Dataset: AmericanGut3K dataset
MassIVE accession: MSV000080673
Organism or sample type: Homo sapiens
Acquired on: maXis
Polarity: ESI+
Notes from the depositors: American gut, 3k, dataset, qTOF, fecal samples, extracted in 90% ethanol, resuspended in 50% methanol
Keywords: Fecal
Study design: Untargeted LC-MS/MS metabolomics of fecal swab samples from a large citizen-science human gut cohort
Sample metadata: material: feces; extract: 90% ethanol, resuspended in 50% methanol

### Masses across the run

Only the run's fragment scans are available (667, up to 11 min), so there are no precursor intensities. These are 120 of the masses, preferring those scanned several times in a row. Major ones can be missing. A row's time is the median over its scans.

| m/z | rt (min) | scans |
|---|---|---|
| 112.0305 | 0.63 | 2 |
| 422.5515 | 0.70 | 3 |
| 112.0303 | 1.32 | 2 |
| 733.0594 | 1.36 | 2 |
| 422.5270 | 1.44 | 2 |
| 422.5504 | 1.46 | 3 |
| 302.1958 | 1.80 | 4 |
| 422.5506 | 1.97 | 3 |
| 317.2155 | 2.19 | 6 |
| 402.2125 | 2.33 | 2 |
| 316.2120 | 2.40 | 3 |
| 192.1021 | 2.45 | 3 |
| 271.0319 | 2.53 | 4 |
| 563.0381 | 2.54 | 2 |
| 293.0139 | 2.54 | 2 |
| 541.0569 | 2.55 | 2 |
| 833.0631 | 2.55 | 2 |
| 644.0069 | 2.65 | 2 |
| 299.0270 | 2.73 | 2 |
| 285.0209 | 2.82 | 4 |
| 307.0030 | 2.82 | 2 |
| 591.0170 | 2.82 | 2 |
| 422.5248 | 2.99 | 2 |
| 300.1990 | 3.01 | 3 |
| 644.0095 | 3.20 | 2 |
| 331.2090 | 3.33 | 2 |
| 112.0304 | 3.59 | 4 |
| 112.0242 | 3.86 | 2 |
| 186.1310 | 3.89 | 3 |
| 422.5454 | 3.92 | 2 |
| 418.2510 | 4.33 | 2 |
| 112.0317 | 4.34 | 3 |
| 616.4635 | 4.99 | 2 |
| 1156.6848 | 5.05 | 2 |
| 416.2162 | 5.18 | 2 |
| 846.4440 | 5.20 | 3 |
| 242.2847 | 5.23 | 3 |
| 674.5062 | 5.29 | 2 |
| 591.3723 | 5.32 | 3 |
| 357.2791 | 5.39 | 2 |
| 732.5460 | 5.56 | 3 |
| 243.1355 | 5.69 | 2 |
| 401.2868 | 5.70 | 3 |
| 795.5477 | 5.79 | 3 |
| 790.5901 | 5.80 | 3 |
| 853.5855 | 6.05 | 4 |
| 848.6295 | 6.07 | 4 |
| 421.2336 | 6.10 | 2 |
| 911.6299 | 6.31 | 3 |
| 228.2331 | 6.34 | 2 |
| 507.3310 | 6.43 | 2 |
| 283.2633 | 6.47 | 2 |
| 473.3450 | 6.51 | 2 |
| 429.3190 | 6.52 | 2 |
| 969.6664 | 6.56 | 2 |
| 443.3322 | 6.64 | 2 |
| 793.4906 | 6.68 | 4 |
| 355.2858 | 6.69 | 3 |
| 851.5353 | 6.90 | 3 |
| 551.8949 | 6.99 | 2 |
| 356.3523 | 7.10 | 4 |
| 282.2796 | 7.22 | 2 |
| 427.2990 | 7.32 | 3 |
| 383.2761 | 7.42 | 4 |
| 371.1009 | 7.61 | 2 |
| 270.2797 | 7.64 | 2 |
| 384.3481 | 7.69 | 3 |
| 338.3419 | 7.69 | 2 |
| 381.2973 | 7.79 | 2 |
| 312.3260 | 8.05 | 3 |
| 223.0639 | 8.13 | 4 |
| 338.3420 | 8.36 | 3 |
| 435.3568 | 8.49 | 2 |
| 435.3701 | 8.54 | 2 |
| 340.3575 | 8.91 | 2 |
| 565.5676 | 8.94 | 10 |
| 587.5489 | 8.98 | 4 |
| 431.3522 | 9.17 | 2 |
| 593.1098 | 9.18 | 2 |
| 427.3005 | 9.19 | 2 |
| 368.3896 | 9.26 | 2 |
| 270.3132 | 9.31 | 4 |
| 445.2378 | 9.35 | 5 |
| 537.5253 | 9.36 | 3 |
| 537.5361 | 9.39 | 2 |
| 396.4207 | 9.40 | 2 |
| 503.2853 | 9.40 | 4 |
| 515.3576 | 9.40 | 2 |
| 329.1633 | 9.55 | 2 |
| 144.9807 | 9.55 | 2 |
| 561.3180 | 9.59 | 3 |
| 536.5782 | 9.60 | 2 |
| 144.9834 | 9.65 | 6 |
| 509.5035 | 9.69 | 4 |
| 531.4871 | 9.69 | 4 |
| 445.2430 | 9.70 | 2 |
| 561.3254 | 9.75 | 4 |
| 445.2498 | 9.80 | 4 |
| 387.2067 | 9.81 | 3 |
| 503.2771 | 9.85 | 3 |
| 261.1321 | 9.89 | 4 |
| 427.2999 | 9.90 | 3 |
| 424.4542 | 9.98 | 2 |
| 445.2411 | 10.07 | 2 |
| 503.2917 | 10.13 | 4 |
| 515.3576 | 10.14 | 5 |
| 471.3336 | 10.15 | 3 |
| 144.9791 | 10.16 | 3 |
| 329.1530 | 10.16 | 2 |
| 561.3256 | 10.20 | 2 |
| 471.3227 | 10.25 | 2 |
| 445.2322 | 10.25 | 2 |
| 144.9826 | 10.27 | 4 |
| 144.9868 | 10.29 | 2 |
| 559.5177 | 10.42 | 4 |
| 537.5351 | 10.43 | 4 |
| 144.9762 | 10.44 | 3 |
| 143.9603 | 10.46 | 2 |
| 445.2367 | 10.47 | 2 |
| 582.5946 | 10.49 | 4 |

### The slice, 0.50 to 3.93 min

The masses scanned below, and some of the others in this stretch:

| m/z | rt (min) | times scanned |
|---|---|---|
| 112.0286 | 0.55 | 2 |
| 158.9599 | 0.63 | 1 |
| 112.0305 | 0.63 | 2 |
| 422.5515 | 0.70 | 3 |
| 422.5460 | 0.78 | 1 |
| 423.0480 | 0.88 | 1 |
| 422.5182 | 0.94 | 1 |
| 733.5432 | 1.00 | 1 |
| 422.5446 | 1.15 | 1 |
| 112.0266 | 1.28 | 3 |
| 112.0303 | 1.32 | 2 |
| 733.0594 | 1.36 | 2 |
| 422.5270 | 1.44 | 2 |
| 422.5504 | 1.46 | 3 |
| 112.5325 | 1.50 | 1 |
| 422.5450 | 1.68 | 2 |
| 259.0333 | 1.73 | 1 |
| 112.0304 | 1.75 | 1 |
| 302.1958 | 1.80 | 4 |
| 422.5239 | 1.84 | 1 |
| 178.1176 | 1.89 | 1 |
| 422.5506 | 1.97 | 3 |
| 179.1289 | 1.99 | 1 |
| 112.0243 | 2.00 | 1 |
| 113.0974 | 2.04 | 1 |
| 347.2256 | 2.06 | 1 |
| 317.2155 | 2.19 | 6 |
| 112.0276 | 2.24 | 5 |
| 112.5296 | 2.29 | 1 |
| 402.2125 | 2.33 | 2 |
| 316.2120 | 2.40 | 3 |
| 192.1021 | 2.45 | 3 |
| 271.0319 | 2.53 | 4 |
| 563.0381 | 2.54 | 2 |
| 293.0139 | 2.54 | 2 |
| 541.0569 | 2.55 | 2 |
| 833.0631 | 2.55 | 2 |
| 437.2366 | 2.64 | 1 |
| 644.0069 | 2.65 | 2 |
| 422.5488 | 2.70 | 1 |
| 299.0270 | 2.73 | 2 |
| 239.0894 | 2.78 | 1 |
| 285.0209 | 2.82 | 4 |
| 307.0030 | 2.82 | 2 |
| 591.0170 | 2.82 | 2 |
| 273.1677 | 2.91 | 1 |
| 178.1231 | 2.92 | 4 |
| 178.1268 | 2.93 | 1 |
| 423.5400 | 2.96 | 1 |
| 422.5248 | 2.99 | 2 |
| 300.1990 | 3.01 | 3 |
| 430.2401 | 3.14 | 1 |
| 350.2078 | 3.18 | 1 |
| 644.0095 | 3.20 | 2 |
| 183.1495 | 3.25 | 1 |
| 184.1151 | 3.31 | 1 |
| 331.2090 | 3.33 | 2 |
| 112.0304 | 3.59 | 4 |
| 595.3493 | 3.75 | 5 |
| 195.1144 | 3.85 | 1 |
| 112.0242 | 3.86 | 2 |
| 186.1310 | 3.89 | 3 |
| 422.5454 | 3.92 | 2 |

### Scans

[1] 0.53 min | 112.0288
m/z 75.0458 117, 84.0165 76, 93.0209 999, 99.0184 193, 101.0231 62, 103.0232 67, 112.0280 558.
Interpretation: No annotation.

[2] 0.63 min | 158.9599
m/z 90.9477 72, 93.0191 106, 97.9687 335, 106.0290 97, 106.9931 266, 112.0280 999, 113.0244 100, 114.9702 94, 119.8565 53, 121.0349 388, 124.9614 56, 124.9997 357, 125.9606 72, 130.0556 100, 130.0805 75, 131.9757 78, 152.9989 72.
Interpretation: Reads as inorganic or metal-containing ion. This scan alone may not settle the call. Confidence 0.52.

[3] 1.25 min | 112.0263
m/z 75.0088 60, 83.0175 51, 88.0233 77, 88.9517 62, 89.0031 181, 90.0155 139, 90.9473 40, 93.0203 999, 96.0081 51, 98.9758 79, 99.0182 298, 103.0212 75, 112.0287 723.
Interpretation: Small ions: 99.0182 C3H3N2O2+, 96.0081 C4H2NO2+.

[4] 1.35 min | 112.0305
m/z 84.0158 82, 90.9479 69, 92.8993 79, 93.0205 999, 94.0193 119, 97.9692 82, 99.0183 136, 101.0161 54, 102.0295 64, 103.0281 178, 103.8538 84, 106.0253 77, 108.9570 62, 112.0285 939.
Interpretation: Precursor loses H2O to 94.0193.

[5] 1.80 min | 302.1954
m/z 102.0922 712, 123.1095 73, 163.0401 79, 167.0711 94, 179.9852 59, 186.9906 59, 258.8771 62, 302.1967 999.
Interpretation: Ion formula probably C15H28NO5+. This scan alone may not settle the call.

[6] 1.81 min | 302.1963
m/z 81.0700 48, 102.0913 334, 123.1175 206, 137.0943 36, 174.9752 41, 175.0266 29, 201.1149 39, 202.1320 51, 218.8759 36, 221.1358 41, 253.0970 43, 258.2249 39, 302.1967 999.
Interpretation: Tentatively CC1(C)CC(OC(=O)CCC(=O)O)CC(C)(C)N1CCO (C15H27NO5, [M+H]+). This scan alone may not settle the call. Confidence 0.60.
Chance of each structure for C15H27NO5 [M+H]+:
CC1(C)CC(OC(=O)CCC(=O)O)CC(C)(C)N1CCO: 0.60
CC1(C)CC(O)CC(C)(C)N1CCOC(=O)CCC(=O)O: 0.04
CCON1C(C)(C)CC(OC(=O)CCC(=O)O)CC1(C)C: 0.03
CC(O)N1C(C)(C)CC(OC(=O)CCC(=O)O)CC1(C)C: 0.03
something else: 0.30
Peak assignments:
302.1967 = precursor
201.1149 = C13H15NO+•
123.1175 = C9H15+
102.0913 = C5H12NO+
81.0700 = C6H9+

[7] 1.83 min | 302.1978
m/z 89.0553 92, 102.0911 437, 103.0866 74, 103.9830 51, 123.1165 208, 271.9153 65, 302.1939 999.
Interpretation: Tentatively CC1(C)CC(OC(=O)CCC(=O)O)CC(C)(C)N1CCO (C15H27NO5, [M+H]+). This scan alone may not settle the call. Confidence 0.54.
Chance of each structure for C15H27NO5 [M+H]+:
CC1(C)CC(OC(=O)CCC(=O)O)CC(C)(C)N1CCO: 0.54
CC1(C)CC(O)CC(C)(C)N1CCOC(=O)CCC(=O)O: 0.04
CCON1C(C)(C)CC(OC(=O)CCC(=O)O)CC1(C)C: 0.03
CC(O)N1C(C)(C)CC(OC(=O)CCC(=O)O)CC1(C)C: 0.03
something else: 0.36
Peak assignments:
302.1939 = precursor
123.1165 = C9H15+
102.0911 = C5H12NO+

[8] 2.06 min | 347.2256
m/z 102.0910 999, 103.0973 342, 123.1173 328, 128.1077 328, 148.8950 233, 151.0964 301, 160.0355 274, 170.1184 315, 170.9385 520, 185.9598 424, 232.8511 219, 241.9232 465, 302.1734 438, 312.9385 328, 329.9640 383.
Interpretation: Small ions: 128.1077 C7H14NO+, 123.1173 C9H15+.

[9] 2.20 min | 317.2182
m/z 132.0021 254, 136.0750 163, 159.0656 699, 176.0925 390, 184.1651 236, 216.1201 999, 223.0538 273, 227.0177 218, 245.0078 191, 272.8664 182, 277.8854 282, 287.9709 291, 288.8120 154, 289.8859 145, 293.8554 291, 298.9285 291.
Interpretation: Formula candidates: C14H29N4O4+, score 0.09.

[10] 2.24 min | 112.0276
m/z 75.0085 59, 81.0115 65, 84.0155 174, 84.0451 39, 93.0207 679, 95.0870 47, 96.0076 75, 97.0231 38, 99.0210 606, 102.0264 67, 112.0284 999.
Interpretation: Small ions: 96.0076 C4H2NO2+.

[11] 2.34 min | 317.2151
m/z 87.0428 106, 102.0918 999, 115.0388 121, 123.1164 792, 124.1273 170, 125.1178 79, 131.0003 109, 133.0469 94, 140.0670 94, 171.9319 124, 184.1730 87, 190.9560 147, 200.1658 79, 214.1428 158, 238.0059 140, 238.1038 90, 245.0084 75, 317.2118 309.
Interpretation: Ion formula probably C16H30NO5+. The selected precursor is its M+1 isotope peak. Confidence 0.60.

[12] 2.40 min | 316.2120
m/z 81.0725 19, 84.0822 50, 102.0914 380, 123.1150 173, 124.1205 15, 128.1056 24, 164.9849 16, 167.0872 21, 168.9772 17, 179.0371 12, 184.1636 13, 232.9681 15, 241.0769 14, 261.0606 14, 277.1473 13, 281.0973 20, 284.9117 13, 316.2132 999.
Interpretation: Ion C16H30NO5+, likely [M+H]+ of C16H29NO5; structure open. This scan alone may not settle the call. Confidence 0.87.
Chance of each structure for C16H29NO5 [M+H]+:
COC(=O)CCC(=O)OCCN1C(C)(C)CC(O)CC1(C)C: 0.08
CC1(C)CC(OC(=O)CCCC(=O)O)CC(C)(C)N1CCO (in silico): 0.03
COC(=O)CCC(=O)OC1CC(C)(C)N(CCO)C(C)(C)C1 (in silico): 0.03
something else: 0.86
Peak assignments:
316.2132 = precursor
102.0914 = C5H12NO+

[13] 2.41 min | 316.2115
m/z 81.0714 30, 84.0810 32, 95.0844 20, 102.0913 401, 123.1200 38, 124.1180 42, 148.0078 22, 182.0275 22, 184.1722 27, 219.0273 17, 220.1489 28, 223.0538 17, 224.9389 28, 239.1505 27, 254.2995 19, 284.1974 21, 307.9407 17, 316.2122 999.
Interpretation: Ion formula probably C16H30NO5+. Confidence 0.58.
Peak assignments:
316.2122 = precursor
102.0913 = C5H12NO+
95.0844 = C7H11+
84.0810 = C5H10N+

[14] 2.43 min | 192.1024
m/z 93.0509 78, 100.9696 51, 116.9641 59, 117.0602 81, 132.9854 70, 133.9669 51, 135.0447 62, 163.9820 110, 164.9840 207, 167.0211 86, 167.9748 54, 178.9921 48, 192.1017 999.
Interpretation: Ion formula probably C11H14NO2+. This scan alone may not settle the call.

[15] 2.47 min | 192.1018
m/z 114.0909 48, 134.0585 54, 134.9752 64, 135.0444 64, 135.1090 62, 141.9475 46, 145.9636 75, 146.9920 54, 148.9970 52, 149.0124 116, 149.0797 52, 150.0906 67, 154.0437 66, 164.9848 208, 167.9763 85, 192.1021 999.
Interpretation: Ion formula probably C11H14NO2+.

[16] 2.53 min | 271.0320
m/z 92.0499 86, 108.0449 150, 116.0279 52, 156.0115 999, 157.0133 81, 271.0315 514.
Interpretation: [M+H]+ of sulfamethizole (C9H10N4O2S2); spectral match. Cc1nnc(NS(=O)(=O)c2ccc(N)cc2)s1.
Peak assignments:
271.0315 = precursor
156.0115 = C6H6NO2S+ from *S(=O)(=O)c1ccc(N)cc1
116.0279 = C3H6N3S+
108.0449 = C6H6NO+
92.0499 = C6H6N+ from *c1ccc(N)cc1

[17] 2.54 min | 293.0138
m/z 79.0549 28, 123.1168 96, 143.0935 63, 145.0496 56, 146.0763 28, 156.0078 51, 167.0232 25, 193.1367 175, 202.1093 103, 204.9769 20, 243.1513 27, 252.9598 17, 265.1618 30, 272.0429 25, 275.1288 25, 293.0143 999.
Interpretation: Comes out with scan 16, and together they fit one molecule, C9H10N4O2S2, as [M+H]+ there and [M+Na]+ here. That would make the ion C9H10N4NaO2S2+.

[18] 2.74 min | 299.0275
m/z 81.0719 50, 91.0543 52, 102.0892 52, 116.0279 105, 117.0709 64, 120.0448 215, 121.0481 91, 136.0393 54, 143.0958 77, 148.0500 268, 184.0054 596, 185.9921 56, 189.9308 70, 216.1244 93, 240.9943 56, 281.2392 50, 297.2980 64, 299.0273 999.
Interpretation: Ion C10H11N4O3S2+, likely [M+H]+ of C10H10N4O3S2; structure open. Confidence 0.75. Likely class: Benzene and substituted derivatives.
Chance of each structure for C10H10N4O3S2 [M+H]+:
Cc1nnc(NS(=O)(=O)c2ccc(NC=O)cc2)s1 (in silico): 0.13
4-[(5-methyl-1,3,4-thiadiazol-2-yl)sulfamoyl]benzamide, Cc1nnc(NS(=O)(=O)c2ccc(C(N)=O)cc2)s1: 0.04
something else: 0.83
Peak assignments:
299.0273 = precursor
184.0054 = C7H6NO3S+
148.0500 = C7H6N3O+
136.0393 = C7H6NO2+
120.0448 = C7H6NO+
116.0279 = C3H6N3S+
91.0543 = C7H7+

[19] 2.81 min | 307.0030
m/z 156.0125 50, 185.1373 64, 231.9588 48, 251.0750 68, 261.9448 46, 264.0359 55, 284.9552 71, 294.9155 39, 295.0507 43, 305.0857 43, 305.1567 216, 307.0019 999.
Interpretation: Composition C10H9ClN4NaO2S+; not identified further. This ion alone may not settle the call.

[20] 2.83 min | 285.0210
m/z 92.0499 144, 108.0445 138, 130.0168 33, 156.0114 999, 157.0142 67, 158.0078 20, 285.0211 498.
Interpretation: Putatively Sulfachloropyridazine (C10H9ClN4O2S, [M+H]+): Nc1ccc(S(=O)(=O)Nc2ccc(Cl)nn2)cc1 The isomer Sulfaclozine (Nc1ccc(S(=O)(=O)Nc2cncc(Cl)n2)cc1) fits about as well.
Peak assignments:
285.0211 = precursor
156.0114 = C6H6NO2S+
130.0168 = C4H5ClN3+
108.0445 = C6H6NO+
92.0499 = C6H6N+

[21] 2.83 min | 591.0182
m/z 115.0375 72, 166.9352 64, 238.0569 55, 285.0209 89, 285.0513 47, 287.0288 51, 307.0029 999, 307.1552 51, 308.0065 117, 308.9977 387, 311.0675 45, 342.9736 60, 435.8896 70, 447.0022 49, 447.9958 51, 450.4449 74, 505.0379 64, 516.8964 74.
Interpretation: Comes out with scan 20, and the two masses fit one molecule, C10H9ClN4O2S, as [M+H]+ there and [2M+Na]+ here. The ion is then C20H18Cl2N8NaO4S2+.
Peak assignments:
166.9352 = C2H5ClNaOS2+

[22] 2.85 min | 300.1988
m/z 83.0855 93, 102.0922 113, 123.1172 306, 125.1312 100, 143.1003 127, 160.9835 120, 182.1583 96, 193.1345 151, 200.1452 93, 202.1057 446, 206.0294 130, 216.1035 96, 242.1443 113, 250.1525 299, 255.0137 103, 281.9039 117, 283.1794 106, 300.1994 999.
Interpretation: Small ions: 125.1312 C9H17+, 123.1172 C9H15+, 83.0855 C6H11+.

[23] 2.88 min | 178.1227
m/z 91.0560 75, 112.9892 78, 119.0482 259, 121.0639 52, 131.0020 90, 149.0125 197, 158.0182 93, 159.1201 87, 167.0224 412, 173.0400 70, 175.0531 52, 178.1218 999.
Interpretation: Ion formula probably C11H16NO+.

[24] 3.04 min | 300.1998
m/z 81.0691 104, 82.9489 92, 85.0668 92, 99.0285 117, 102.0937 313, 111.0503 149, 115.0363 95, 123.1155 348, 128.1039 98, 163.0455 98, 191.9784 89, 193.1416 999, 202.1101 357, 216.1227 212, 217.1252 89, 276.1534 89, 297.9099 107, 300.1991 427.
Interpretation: Ion formula probably C12H30NO7+. The call may need more than this one scan.

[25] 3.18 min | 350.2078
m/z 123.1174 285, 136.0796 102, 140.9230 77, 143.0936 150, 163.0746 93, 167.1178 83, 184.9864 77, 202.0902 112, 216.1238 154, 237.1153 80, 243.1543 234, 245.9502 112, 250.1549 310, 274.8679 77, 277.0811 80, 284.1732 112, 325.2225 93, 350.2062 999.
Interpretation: Small ions: 167.1178 C9H15N2O+, 123.1174 C9H15+.

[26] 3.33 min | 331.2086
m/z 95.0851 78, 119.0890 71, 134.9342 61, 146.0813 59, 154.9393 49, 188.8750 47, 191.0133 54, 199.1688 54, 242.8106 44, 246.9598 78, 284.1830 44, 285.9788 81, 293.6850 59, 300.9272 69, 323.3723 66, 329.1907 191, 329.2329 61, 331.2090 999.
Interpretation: Small ions: 95.0851 C7H11+.

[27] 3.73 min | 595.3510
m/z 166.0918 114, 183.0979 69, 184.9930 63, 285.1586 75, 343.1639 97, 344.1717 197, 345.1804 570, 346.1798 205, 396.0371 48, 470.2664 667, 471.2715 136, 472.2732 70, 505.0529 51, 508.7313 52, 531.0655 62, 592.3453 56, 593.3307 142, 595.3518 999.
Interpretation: Ion formula probably C33H47N4O6+. This scan alone may not settle the call. Confidence 0.73.
Peak assignments:
595.3518 = precursor
346.1798 = C23H24NO2+
345.1804 = C19H25N2O4+
344.1717 = C19H24N2O4+•
343.1639 = C19H23N2O4+
285.1586 = C17H21N2O2+
184.9930 = C4HN4O5+
183.0979 = C5H15N2O5+

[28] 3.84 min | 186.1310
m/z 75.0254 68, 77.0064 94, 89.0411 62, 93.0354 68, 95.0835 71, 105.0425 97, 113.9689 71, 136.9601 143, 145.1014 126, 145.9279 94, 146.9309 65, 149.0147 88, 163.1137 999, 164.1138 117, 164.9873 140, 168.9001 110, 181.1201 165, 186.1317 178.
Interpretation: No confident match or formula.

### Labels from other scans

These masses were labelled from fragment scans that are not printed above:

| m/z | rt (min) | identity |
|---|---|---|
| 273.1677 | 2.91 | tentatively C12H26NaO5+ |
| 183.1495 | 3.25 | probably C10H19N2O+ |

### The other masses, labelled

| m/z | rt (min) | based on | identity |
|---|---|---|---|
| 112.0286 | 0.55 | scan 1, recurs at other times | unlabelled (perhaps background, or a peak's tail) |
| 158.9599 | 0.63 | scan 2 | probably an inorganic or metal-containing ion |
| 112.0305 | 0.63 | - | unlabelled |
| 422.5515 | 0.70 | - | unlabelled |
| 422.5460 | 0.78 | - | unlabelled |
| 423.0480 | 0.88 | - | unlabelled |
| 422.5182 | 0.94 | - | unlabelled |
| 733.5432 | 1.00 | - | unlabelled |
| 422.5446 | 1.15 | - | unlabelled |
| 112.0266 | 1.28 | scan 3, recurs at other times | unlabelled (perhaps background, or a peak's tail) |
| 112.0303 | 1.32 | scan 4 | unlabelled |
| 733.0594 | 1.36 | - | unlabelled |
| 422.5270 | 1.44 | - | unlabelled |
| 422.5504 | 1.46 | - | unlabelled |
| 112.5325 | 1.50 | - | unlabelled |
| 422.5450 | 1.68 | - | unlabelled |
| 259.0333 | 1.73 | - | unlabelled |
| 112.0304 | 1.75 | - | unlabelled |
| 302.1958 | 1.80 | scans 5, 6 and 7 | tentatively CC1(C)CC(OC(=O)CCC(=O)O)CC(C)(C)N1CCO, C15H27NO5 [M+H]+, usually a lab contaminant |
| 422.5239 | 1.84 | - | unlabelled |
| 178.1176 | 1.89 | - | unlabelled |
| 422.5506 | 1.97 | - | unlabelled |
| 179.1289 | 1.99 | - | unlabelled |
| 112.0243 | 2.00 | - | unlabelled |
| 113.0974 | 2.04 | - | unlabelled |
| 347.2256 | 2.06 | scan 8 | unlabelled |
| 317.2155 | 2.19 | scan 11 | perhaps an isotope peak of C16H30NO5+ |
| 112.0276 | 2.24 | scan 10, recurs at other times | unlabelled (perhaps background, or a peak's tail) |
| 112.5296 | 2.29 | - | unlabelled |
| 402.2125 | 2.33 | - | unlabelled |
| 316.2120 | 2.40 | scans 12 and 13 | probably C16H29NO5 [M+H]+ |
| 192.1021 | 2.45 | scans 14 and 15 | tentatively C11H14NO2+ |
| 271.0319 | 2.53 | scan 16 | putatively sulfamethizole, C9H10N4O2S2 [M+H]+, often an added standard |
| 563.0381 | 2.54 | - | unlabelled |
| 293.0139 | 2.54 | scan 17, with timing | probably [M+Na]+ of the molecule that gives 271.0319 (putatively sulfamethizole), often an added standard |
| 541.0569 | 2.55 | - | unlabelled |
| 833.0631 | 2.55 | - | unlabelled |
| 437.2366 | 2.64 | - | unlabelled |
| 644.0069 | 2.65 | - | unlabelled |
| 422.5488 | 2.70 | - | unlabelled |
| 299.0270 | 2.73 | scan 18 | probably C10H10N4O3S2 [M+H]+ |
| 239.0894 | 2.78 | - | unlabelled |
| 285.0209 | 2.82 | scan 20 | putatively Sulfachloropyridazine or an isomer, C10H9ClN4O2S [M+H]+, often an added standard |
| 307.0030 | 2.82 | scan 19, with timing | probably [M+Na]+ of the molecule that gives 285.0209 (putatively Sulfachloropyridazine or an isomer), often an added standard |
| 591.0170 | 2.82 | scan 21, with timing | probably [2M+Na]+ of the molecule that gives 285.0209 (putatively Sulfachloropyridazine or an isomer), often an added standard |
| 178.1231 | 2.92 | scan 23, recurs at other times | tentatively C11H16NO+ (perhaps background, or a peak's tail) |
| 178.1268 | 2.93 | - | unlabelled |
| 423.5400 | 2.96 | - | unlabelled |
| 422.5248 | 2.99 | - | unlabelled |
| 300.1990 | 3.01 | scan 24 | tentatively C12H30NO7+ |
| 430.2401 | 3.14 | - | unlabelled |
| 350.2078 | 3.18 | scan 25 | unlabelled |
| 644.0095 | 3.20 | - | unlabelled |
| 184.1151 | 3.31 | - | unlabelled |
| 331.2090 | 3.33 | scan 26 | unlabelled |
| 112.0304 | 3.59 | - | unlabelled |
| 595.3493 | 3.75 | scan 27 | tentatively C33H47N4O6+ |
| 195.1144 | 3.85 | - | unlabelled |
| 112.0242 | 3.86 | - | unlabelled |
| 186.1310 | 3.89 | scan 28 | unlabelled |
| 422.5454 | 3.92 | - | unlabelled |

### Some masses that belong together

- At 2.53 min, 2 masses probably come from one molecule, putatively sulfamethizole (C9H10N4O2S2), often an added standard: 271.0319 [M+H]+ and 293.0139 [M+Na]+.
- At 2.82 min, 3 masses probably come from one molecule, putatively Sulfachloropyridazine or an isomer (C10H9ClN4O2S), often an added standard: 285.0209 [M+H]+, 307.0030 [M+Na]+ and 591.0170 [2M+Na]+.